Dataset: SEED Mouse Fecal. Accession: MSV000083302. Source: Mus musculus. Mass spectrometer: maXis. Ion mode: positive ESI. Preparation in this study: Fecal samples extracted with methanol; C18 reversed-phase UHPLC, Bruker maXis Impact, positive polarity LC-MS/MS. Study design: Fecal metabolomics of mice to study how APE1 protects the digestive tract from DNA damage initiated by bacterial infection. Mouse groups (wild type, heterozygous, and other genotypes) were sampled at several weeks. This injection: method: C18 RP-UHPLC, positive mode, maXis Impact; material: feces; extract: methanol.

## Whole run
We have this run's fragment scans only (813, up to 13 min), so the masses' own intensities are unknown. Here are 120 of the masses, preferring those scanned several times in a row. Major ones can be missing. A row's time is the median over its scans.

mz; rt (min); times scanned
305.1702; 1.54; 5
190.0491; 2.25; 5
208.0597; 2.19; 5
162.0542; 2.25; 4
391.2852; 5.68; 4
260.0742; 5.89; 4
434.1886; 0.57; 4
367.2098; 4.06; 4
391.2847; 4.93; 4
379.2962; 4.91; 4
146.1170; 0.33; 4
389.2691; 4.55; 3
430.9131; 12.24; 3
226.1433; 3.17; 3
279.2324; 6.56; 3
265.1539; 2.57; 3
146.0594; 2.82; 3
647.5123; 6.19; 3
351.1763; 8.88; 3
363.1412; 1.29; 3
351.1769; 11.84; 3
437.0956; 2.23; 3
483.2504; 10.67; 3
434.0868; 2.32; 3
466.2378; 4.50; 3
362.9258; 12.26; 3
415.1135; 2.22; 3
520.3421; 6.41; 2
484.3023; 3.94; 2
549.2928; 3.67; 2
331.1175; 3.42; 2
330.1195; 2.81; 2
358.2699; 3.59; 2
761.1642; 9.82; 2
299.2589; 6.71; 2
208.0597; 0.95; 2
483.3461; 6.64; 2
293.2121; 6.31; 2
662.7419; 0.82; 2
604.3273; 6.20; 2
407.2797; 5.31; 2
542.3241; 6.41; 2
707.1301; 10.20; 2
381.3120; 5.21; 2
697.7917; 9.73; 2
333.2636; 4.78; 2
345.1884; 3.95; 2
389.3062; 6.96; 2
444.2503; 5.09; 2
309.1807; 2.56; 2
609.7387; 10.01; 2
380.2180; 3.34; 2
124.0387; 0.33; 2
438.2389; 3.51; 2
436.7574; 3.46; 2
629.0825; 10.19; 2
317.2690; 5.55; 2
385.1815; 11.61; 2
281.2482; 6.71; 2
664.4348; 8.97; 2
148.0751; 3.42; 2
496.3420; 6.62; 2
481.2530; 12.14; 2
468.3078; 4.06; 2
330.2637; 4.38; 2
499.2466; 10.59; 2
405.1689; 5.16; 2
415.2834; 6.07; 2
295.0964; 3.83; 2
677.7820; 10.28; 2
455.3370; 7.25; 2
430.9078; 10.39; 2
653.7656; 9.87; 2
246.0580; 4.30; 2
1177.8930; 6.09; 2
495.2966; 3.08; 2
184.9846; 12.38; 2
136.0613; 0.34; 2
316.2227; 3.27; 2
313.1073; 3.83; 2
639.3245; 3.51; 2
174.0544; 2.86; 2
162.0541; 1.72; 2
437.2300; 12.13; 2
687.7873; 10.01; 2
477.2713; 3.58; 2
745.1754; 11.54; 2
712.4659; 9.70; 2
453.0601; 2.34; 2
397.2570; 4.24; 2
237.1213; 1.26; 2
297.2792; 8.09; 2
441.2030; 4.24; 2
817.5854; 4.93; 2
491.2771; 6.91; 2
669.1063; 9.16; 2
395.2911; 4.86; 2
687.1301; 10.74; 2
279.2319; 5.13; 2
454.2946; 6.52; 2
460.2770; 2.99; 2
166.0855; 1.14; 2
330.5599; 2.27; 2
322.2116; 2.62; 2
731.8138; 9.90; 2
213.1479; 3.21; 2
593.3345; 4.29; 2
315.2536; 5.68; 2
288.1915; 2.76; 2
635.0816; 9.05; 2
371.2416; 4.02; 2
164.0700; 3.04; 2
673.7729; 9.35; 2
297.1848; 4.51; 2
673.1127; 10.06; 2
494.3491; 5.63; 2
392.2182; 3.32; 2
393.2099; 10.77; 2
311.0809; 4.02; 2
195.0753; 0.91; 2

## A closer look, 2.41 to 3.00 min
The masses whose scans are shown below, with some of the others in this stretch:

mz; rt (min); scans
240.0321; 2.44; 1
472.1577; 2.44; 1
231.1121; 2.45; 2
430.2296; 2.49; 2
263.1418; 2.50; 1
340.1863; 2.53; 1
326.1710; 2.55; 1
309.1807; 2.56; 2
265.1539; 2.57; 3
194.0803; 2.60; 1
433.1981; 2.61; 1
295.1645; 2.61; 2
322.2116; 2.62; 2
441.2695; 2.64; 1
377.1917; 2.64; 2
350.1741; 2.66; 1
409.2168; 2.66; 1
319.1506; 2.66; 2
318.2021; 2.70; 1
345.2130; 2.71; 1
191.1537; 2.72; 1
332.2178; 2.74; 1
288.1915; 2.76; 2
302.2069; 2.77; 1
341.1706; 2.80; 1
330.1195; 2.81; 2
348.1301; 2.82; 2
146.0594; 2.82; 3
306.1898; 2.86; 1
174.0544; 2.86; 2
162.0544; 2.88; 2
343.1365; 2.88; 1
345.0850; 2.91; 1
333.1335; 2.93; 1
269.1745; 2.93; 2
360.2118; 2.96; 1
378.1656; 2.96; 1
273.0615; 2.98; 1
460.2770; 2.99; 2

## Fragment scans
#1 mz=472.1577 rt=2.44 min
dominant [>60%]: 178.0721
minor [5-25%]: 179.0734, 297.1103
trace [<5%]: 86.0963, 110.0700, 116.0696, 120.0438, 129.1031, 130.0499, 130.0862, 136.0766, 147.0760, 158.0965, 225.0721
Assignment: Tentatively 10-Formyldihydrofolate, Nc1nc2c(c(=O)[nH]1)N=C(CN(C=O)c1ccc(C(=O)NC(CCC(=O)O)C(=O)O)cc1)CN2 (C20H21N7O7, [M+H]+). Class: Carboxylic acids and derivatives.
Fragment ions: 110.0700 C5H8N3+; 120.0438 C7H6NO+; 147.0760 C5H11N2O3+
Chance of each structure for C20H21N7O7 [M+H]+: 10-Formyldihydrofolate, Nc1nc2c(c(=O)[nH]1)N=C(CN(C=O)c1ccc(C(=O)NC(CCC(=O)O)C(=O)O)cc1)CN2: 55%; Nc1nc2c(c(=O)[nH]1)N=C(CNc1ccc(C(=O)NC(CCC(=O)OC=O)C(=O)O)cc1)CN2: 5%; not listed: 40%

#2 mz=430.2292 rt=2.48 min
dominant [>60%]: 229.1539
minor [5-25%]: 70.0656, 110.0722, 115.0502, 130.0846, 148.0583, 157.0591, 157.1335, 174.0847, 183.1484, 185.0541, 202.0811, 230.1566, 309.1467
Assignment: Likely formula C18H31N5O7 ([M+H]+, ion C18H32N5O7+).
Fragment ions: 70.0656 C4H8N+; 110.0722 C5H8N3+; 115.0502 C4H7N2O2+; 157.1335 C8H17N2O+; 183.1484 C10H19N2O+; 202.0811 C7H12N3O4+; 229.1539 C11H21N2O3+; 309.1467 C15H21N2O5+

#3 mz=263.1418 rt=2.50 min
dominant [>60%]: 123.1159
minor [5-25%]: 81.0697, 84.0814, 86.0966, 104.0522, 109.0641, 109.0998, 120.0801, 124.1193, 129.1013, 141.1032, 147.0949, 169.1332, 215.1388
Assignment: Likely formula C11H22N2O3S ([M+H]+, ion C11H23N2O3S+). Class: Carboxylic acids and derivatives. A better scan would help confirm this.
Fragment ions: 81.0697 C6H9+; 84.0814 C5H10N+; 86.0966 C5H12N+; 104.0522 C4H10NS+; 109.0641 C7H9O+; 109.0998 C8H13+; 120.0801 C8H10N+; 123.1159 C9H15+; 129.1013 C6H13N2O+; 141.1032 C7H13N2O+; 147.0949 C6H15N2S+; 169.1332 C9H17N2O+ loss of C2H6O2S; 215.1388 C10H19N2O3+ loss of CH4S
Chance of each structure for C11H22N2O3S [M+H]+: methionylisoleucine, CCC(C)C(NC(=O)C(N)CCSC)C(=O)O: 29%; Met-Leu, CSCCC(N)C(=O)NC(CC(C)C)C(=O)O: 3%; not listed: 68%

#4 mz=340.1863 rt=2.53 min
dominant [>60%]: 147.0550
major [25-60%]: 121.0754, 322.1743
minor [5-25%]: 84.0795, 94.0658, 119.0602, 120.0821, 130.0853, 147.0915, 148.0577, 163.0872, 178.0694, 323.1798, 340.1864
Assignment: Tentative composition C16H26N3O5+. A better scan would help confirm this.
Fragment ions: 84.0795 C5H10N+; 94.0658 C6H8N+; 119.0602 C7H7N2+; 120.0821 C8H10N+; 121.0754 C7H9N2+; 130.0853 C6H12NO2+; 147.0550 C8H7N2O+; 147.0915 C9H11N2+; 163.0872 C9H11N2O+; 178.0694 C6H12NO5+; 322.1743 C16H24N3O4+ loss of H2O; 340.1864 C16H26N3O5+ precursor

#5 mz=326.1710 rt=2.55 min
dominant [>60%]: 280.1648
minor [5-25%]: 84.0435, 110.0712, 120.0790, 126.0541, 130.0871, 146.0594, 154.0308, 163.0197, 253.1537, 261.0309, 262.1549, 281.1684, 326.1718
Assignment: Likely formula C15H23N3O5 ([M+H]+, ion C15H24N3O5+). Class: Carboxylic acids and derivatives. A better scan would help confirm this.
Fragment ions: 84.0435 C4H6NO+; 110.0712 C5H8N3+; 126.0541 C6H8NO2+; 130.0871 C6H12NO2+; 146.0594 C9H8NO+; 253.1537 C13H21N2O3+ loss of C2H3NO2; 262.1549 C14H20N3O2+ loss of CH2O2 + H2O; 280.1648 C14H22N3O3+ loss of CH2O2; 326.1718 C15H24N3O5+ precursor
Chance of each structure for C15H23N3O5 [M+H]+: O=C(O)CCCCCCCC(=O)NC(Cc1cnc[nH]1)C(=O)O (in silico): 14%; not listed: 86%

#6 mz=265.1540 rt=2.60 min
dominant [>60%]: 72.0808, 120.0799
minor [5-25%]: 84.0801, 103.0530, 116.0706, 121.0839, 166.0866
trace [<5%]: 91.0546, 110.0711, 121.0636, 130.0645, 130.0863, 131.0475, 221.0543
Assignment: Likely formula C14H20N2O3 ([M+H]+, ion C14H21N2O3+). Class: Carboxylic acids and derivatives.
Fragment ions: 72.0808 C4H10N+; 84.0801 C5H10N+; 103.0530 C8H7+; 116.0706 C5H10NO2+; 120.0799 C8H10N+; 166.0866 C9H12NO2+ loss of C5H9NO
Chance of each structure for C14H20N2O3 [M+H]+: Valylphenylalanine, CC(C)C(N)C(=O)NC(Cc1ccccc1)C(=O)O: 10%; not listed: 90%

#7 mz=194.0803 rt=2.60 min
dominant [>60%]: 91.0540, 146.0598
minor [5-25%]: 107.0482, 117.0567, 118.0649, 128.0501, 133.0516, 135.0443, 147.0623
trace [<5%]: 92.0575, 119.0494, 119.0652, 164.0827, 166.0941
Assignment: The ion is C10H12NO3+.
Fragment ions: 91.0540 C7H7+; 107.0482 C7H7O+ loss of C3H5NO2; 118.0649 C8H8N+ loss of C2H4O3; 119.0494 C8H7O+ loss of C2H5NO2; 128.0501 C9H6N+; 135.0443 C8H7O2+ loss of C2H5NO; 146.0598 C9H8NO+ loss of CH4O2

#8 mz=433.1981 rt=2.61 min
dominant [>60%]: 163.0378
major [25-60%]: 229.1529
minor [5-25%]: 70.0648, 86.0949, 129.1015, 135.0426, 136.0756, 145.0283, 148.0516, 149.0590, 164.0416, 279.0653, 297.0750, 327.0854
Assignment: Fragments with one fitting formula: 86.0949 C5H12N+, 70.0648 C4H8N+.

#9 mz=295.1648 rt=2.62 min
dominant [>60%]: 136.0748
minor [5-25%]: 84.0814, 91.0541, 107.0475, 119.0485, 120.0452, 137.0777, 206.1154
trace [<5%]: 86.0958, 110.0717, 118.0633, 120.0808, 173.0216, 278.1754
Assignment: H-Tyr-Leu-OH, CC(C)CC(NC(=O)C(N)Cc1ccc(O)cc1)C(=O)O or a close isomer (C15H22N2O4, [M+H]+). Class: Carboxylic acids and derivatives.
Fragment ions: 84.0814 C5H10N+; 86.0958 C5H12N+; 91.0541 C7H7+; 107.0475 C7H7O+; 119.0485 C8H7O+; 120.0452 C7H6NO+; 120.0808 C8H10N+; 136.0748 C8H10NO+; 206.1154 C12H16NO2+ loss of C3H7NO2
Chance of each structure for C15H22N2O4 [M+H]+: H-Tyr-Leu-OH, CC(C)CC(NC(=O)C(N)Cc1ccc(O)cc1)C(=O)O: 39%; H-Tyr-Ile-OH, CCC(C)C(NC(=O)C(N)Cc1ccc(O)cc1)C(=O)O: 9%; not listed: 52%

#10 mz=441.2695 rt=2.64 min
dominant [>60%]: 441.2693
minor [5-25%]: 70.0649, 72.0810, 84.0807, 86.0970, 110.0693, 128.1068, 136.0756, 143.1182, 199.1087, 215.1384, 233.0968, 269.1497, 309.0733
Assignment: Fragments with one fitting formula: 86.0970 C5H12N+, 84.0807 C5H10N+, 72.0810 C4H10N+, 70.0649 C4H8N+. Often a marker: 86.0970 (leucine or isoleucine immonium), 84.0807 (lysine or pipecolate immonium), 70.0649 (proline immonium); isomers are possible.

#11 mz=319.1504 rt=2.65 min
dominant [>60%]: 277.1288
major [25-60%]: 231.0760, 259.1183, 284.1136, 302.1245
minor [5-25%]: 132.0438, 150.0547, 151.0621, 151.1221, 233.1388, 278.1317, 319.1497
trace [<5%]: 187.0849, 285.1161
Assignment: Tentative composition C14H19N6O3+. A better scan would help confirm this.
Fragment ions: 132.0438 C8H6NO+; 150.0547 C8H8NO2+; 151.0621 C6H7N4O+; 151.1221 C9H15N2+; 231.0760 C12H11N2O3+ loss of C2H8N4; 233.1388 C12H17N4O+ loss of C2H2N2O2; 259.1183 C13H15N4O2+ loss of CH4N2O; 277.1288 C13H17N4O3+ loss of CH2N2; 284.1136 C14H14N5O2+ loss of H2O + NH3; 302.1245 C14H16N5O3+ loss of NH3; 319.1497 C14H19N6O3+ precursor

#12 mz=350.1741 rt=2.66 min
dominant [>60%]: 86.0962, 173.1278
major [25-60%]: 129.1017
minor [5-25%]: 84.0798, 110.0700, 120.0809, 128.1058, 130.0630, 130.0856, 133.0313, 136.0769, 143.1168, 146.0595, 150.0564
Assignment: Likely formula C14H27N3O5S ([M+H]+, ion C14H28N3O5S+). Class: Carboxylic acids and derivatives.
Fragment ions: 84.0798 C5H10N+; 86.0962 C5H12N+; 110.0700 C5H8N3+; 120.0809 C8H10N+; 128.1058 C7H14NO+; 129.1017 C6H13N2O+; 130.0856 C6H12NO2+; 133.0313 C5H9O2S+; 136.0769 C8H10NO+; 143.1168 C7H15N2O+; 146.0595 C9H8NO+; 150.0564 C8H8NO2+; 173.1278 C8H17N2O2+
Chance of each structure for C14H27N3O5S [M+H]+: Ser-Leu-Met, CSCCC(NC(=O)C(CC(C)C)NC(=O)C(N)CO)C(=O)O: 6%; Ser-Ile-Met, CCC(C)C(NC(=O)C(N)CO)C(=O)NC(CCSC)C(=O)O: 5%; not listed: 89%

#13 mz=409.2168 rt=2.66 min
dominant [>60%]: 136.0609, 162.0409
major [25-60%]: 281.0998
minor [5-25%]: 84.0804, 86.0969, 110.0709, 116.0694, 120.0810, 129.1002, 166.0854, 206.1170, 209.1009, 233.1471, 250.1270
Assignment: Likely formula C17H32N2O9 ([M+H]+, ion C17H33N2O9+). A better scan would help confirm this.
Fragment ions: 84.0804 C5H10N+; 86.0969 C5H12N+; 116.0694 C5H10NO2+; 120.0810 C8H10N+; 136.0609 C4H10NO4+; 162.0409 C5H8NO5+; 166.0854 C9H12NO2+; 206.1170 C12H16NO2+; 209.1009 C8H17O6+; 233.1471 C10H21N2O4+; 250.1270 C10H20NO6+

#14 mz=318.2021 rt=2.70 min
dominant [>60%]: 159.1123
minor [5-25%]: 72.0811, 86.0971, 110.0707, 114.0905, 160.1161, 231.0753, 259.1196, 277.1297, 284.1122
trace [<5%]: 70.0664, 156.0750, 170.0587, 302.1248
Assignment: Likely formula C14H27N3O5 ([M+H]+, ion C14H28N3O5+). Class: Carboxylic acids and derivatives.
Fragment ions: 72.0811 C4H10N+; 86.0971 C5H12N+; 110.0707 C5H8N3+; 114.0905 C6H12NO+; 159.1123 C7H15N2O2+
Chance of each structure for C14H27N3O5 [M+H]+: Ser-Val-Leu, CC(C)CC(NC(=O)C(NC(=O)C(N)CO)C(C)C)C(=O)O: 8%; Ser-Val-Ile, CCC(C)C(NC(=O)C(NC(=O)C(N)CO)C(C)C)C(=O)O: 5%; Ser-Leu-Val, CC(C)CC(NC(=O)C(N)CO)C(=O)NC(C(=O)O)C(C)C: 3%; not listed: 84%

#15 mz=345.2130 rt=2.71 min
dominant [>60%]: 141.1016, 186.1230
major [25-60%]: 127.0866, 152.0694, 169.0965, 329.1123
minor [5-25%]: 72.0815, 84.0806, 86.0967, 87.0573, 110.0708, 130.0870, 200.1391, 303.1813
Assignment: Likely formula C15H28N4O5 ([M+H]+, ion C15H29N4O5+).
Fragment ions: 72.0815 C4H10N+; 84.0806 C5H10N+; 86.0967 C5H12N+; 110.0708 C5H8N3+; 127.0866 C6H11N2O+; 130.0870 C6H12NO2+; 141.1016 C7H13N2O+; 169.0965 C8H13N2O2+; 186.1230 C8H16N3O2+; 200.1391 C9H18N3O2+
Chance of each structure for C15H28N4O5 [M+H]+: Asn-Val-Leu, CC(C)CC(NC(=O)C(NC(=O)C(N)CC(N)=O)C(C)C)C(=O)O: 19%; Asn-Val-Ile, CCC(C)C(NC(=O)C(NC(=O)C(N)CC(N)=O)C(C)C)C(=O)O: 5%; not listed: 76%

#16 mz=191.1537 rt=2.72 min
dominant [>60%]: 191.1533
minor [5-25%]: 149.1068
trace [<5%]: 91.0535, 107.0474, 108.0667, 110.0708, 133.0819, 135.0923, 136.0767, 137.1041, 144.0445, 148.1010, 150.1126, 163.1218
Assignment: Tentative composition C12H19N2+.
Fragment ions: 91.0535 C7H7+; 135.0923 C8H11N2+ loss of C4H8; 149.1068 C9H13N2+ loss of C3H6; 163.1218 C10H15N2+ loss of C2H4; 191.1533 C12H19N2+ precursor

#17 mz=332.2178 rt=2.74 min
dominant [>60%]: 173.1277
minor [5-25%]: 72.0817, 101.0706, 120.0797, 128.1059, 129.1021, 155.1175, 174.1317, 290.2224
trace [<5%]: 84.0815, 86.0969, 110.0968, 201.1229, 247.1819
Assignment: Likely formula C15H29N3O5 ([M+H]+, ion C15H30N3O5+).
Fragment ions: 72.0817 C4H10N+; 84.0815 C5H10N+; 101.0706 C4H9N2O+; 110.0968 C7H12N+; 120.0797 C8H10N+; 128.1059 C7H14NO+; 129.1021 C6H13N2O+; 155.1175 C8H15N2O+; 173.1277 C8H17N2O2+
Chance of each structure for C15H29N3O5 [M+H]+: Thr-Val-Ile, CCC(C)C(NC(=O)C(NC(=O)C(N)C(C)O)C(C)C)C(=O)O: 19%; Thr-Val-Leu, CC(C)CC(NC(=O)C(NC(=O)C(N)C(C)O)C(C)C)C(=O)O: 17%; not listed: 64%

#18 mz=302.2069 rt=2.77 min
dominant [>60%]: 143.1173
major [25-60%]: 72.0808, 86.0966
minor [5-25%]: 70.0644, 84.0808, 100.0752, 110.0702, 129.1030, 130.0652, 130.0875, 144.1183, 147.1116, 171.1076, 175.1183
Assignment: Likely formula C14H27N3O4 ([M+H]+, ion C14H28N3O4+).
Fragment ions: 70.0644 C4H8N+; 72.0808 C4H10N+; 84.0808 C5H10N+; 86.0966 C5H12N+; 100.0752 C5H10NO+; 110.0702 C5H8N3+; 129.1030 C6H13N2O+; 130.0652 C9H8N+; 130.0875 C6H12NO2+; 143.1173 C7H15N2O+; 147.1116 C6H15N2O2+
Chance of each structure for C14H27N3O4 [M+H]+: Ala-Val-Leu, CC(C)CC(NC(=O)C(NC(=O)C(C)N)C(C)C)C(=O)O: 18%; Ala-Val-Ile, CCC(C)C(NC(=O)C(NC(=O)C(C)N)C(C)C)C(=O)O: 11%; not listed: 71%

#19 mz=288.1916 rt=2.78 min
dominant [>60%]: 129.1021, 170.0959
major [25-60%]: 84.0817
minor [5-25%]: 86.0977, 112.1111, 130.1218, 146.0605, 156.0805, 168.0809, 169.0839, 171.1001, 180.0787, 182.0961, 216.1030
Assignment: Likely formula C13H25N3O4 ([M+H]+, ion C13H26N3O4+).
Fragment ions: 84.0817 C5H10N+; 86.0977 C5H12N+; 112.1111 C7H14N+; 129.1021 C6H13N2O+; 130.1218 C7H16NO+; 146.0605 C9H8NO+; 156.0805 C11H10N+; 170.0959 C12H12N+

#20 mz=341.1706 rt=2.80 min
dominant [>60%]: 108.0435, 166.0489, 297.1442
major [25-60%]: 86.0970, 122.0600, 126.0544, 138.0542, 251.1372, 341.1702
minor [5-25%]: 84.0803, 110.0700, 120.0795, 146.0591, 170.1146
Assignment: Ranked ion formulas (unconfirmed): C16H25N2O6+ 0.79. Top candidate: [M+H]+ of C16H24N2O6. If C16H25N2O6+: fragment formulas: 297.1442 C14H21N2O5+, 251.1372 C13H19N2O3+, 166.0489 C8H8NO3+, 146.0591 C9H8NO+, 138.0542 C7H8NO2+, 126.0544 C6H8NO2+, 122.0600 C7H8NO+, 120.0795 C8H10N+, 108.0435 C6H6NO+, 86.0970 C5H12N+, 84.0803 C5H10N+.

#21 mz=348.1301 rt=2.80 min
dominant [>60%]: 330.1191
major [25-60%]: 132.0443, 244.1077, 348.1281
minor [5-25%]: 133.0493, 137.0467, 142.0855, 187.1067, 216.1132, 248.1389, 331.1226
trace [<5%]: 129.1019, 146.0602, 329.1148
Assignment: Precursor loses H2O to 330.1191.

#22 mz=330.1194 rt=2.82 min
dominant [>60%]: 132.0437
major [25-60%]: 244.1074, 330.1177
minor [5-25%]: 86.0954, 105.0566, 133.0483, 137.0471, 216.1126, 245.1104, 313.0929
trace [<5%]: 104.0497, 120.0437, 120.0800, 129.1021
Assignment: Likely formula C15H15N5O4 ([M+H]+, ion C15H16N5O4+). A better scan would help confirm this.
Fragment ions: 104.0497 C7H6N+; 132.0437 C8H6NO+; 216.1126 C12H14N3O+; 244.1074 C13H14N3O2+ loss of C2H2N2O2; 313.0929 C15H13N4O4+ loss of NH3; 330.1177 C15H16N5O4+ precursor

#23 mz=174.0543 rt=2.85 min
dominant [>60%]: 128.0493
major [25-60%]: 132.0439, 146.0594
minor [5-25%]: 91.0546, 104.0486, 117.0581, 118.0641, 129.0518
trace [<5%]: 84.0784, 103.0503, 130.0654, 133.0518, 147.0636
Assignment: The ion is C10H8NO2+.
Fragment ions: 91.0546 C7H7+ loss of C3HNO2; 104.0486 C7H6N+ loss of C3H2O2; 118.0641 C8H8N+ loss of C2O2; 128.0493 C9H6N+ loss of CH2O2; 130.0654 C9H8N+ loss of CO2; 132.0439 C8H6NO+ loss of C2H2O; 146.0594 C9H8NO+ loss of CO

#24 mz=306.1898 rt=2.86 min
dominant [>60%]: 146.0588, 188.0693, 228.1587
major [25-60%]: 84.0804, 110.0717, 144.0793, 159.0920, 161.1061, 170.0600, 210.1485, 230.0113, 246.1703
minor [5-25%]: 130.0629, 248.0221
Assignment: Likely formula C14H27NO6 ([M+H]+, ion C14H28NO6+). A better scan would help confirm this.
Fragment ions: 84.0804 C5H10N+; 144.0793 C10H10N+; 146.0588 C9H8NO+; 210.1485 C12H20NO2+; 228.1587 C12H22NO3+ loss of C2H6O3; 246.1703 C12H24NO4+ loss of C2H4O2

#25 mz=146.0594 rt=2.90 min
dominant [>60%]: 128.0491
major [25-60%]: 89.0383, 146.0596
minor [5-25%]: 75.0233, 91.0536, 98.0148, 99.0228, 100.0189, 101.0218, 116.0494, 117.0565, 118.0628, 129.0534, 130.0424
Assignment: The ion is C9H8NO+.
Fragment ions: 89.0383 C7H5+ loss of C2H3NO; 91.0536 C7H7+ loss of C2HNO; 116.0494 C8H6N+ loss of CH2O; 128.0491 C9H6N+ loss of H2O; 146.0596 C9H8NO+ precursor

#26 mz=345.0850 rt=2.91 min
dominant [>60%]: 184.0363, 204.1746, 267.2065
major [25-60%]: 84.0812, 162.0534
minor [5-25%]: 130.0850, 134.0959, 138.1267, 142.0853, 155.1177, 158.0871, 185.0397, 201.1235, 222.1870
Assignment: The ion is C18H14N2NaO4+. Another ion of the same compound would help confirm this. Much of the strong signal is not assigned to this ion.

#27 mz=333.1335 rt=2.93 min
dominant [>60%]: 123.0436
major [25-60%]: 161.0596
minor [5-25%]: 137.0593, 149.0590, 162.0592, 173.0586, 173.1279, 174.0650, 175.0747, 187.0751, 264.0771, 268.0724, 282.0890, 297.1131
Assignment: Likely formula C18H20O6 ([M+H]+, ion C18H21O6+).
Fragment ions: 123.0436 C7H7O2+; 137.0593 C8H9O2+; 149.0590 C9H9O2+; 161.0596 C10H9O2+; 173.0586 C11H9O2+; 175.0747 C11H11O2+; 187.0751 C12H11O2+; 297.1131 C18H17O4+ loss of 2 H2O

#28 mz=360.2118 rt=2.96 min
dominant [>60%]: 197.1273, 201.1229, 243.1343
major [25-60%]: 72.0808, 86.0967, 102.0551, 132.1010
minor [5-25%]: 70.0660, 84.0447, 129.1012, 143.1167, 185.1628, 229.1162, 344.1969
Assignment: Likely formula C16H29N3O6 ([M+H]+, ion C16H30N3O6+).
Fragment ions: 70.0660 C4H8N+; 72.0808 C4H10N+; 84.0447 C4H6NO+; 86.0967 C5H12N+; 102.0551 C4H8NO2+; 129.1012 C6H13N2O+; 132.1010 C6H14NO2+; 143.1167 C7H15N2O+; 197.1273 C10H17N2O2+; 201.1229 C9H17N2O3+; 229.1162 C10H17N2O4+; 243.1343 C11H19N2O4+
Chance of each structure for C16H29N3O6 [M+H]+: Val-Glu-Leu, CC(C)CC(NC(=O)C(CCC(=O)O)NC(=O)C(N)C(C)C)C(=O)O: 11%; Glu-Leu-Val, CC(C)CC(NC(=O)C(N)CCC(=O)O)C(=O)NC(C(=O)O)C(C)C: 6%; Val-Glu-Ile, CCC(C)C(NC(=O)C(CCC(=O)O)NC(=O)C(N)C(C)C)C(=O)O: 6%; Glu-Val-Leu, CC(C)CC(NC(=O)C(NC(=O)C(N)CCC(=O)O)C(C)C)C(=O)O: 4%; Glu-Ile-Val, CCC(C)C(NC(=O)C(N)CCC(=O)O)C(=O)NC(C(=O)O)C(C)C: 3%; not listed: 70%

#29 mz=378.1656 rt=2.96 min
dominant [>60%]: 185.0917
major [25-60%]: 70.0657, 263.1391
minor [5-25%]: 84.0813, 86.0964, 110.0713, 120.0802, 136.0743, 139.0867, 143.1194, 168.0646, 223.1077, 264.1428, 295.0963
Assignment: Likely formula C18H23N3O6 ([M+H]+, ion C18H24N3O6+).
Fragment ions: 70.0657 C4H8N+; 84.0813 C5H10N+; 86.0964 C5H12N+; 110.0713 C5H8N3+; 120.0802 C8H10N+; 136.0743 C8H10NO+; 139.0867 C7H11N2O+; 143.1194 C7H15N2O+; 168.0646 C8H10NO3+; 185.0917 C8H13N2O3+; 223.1077 C11H15N2O3+; 263.1391 C14H19N2O3+
Chance of each structure for C18H23N3O6 [M+H]+: Asp-Pro-Phe, NC(CC(=O)O)C(=O)N1CCCC1C(=O)NC(Cc1ccccc1)C(=O)O: 18%; Asp-Phe-Pro, NC(CC(=O)O)C(=O)NC(Cc1ccccc1)C(=O)N1CCCC1C(=O)O: 7%; Pro-Asp-Phe, O=C(O)CC(NC(=O)C1CCCN1)C(=O)NC(Cc1ccccc1)C(=O)O: 4%; not listed: 71%

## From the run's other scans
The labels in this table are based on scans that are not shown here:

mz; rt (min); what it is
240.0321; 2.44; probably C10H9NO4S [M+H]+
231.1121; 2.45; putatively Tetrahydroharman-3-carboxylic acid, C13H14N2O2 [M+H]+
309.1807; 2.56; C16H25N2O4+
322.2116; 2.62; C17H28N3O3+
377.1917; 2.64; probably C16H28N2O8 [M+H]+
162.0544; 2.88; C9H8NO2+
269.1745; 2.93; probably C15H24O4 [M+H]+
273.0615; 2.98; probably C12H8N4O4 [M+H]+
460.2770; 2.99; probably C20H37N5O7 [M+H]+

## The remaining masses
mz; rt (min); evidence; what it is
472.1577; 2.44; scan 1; tentatively 10-Formyldihydrofolate, C20H21N7O7 [M+H]+
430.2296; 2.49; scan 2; probably C18H31N5O7 [M+H]+
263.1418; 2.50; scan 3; probably C11H22N2O3S [M+H]+
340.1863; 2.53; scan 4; tentatively C16H26N3O5+
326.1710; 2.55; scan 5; probably C15H23N3O5 [M+H]+
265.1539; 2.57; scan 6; probably C14H20N2O3 [M+H]+
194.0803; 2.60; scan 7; C10H12NO3+
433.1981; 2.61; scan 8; unknown
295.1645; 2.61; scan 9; H-Tyr-Leu-OH or an isomer, C15H22N2O4 [M+H]+
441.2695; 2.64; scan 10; unknown
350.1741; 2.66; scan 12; probably C14H27N3O5S [M+H]+
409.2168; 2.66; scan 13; probably C17H32N2O9 [M+H]+
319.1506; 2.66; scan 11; tentatively C14H19N6O3+
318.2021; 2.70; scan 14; probably C14H27N3O5 [M+H]+
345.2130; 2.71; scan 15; probably C15H28N4O5 [M+H]+
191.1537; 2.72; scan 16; tentatively C12H19N2+
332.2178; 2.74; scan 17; probably C15H29N3O5 [M+H]+
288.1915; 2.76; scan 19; probably C13H25N3O4 [M+H]+
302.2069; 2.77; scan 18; probably C14H27N3O4 [M+H]+
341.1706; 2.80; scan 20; unknown
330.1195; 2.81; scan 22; probably C15H15N5O4 [M+H]+
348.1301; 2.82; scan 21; unknown
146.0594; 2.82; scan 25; C9H8NO+
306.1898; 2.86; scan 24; probably C14H27NO6 [M+H]+
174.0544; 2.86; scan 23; C10H8NO2+
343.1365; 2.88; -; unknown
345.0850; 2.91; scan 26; probably C18H14N2NaO4+ (the spectrum may be mixed)
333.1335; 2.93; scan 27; probably C18H20O6 [M+H]+
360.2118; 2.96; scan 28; probably C16H29N3O6 [M+H]+
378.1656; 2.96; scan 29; probably C18H23N3O6 [M+H]+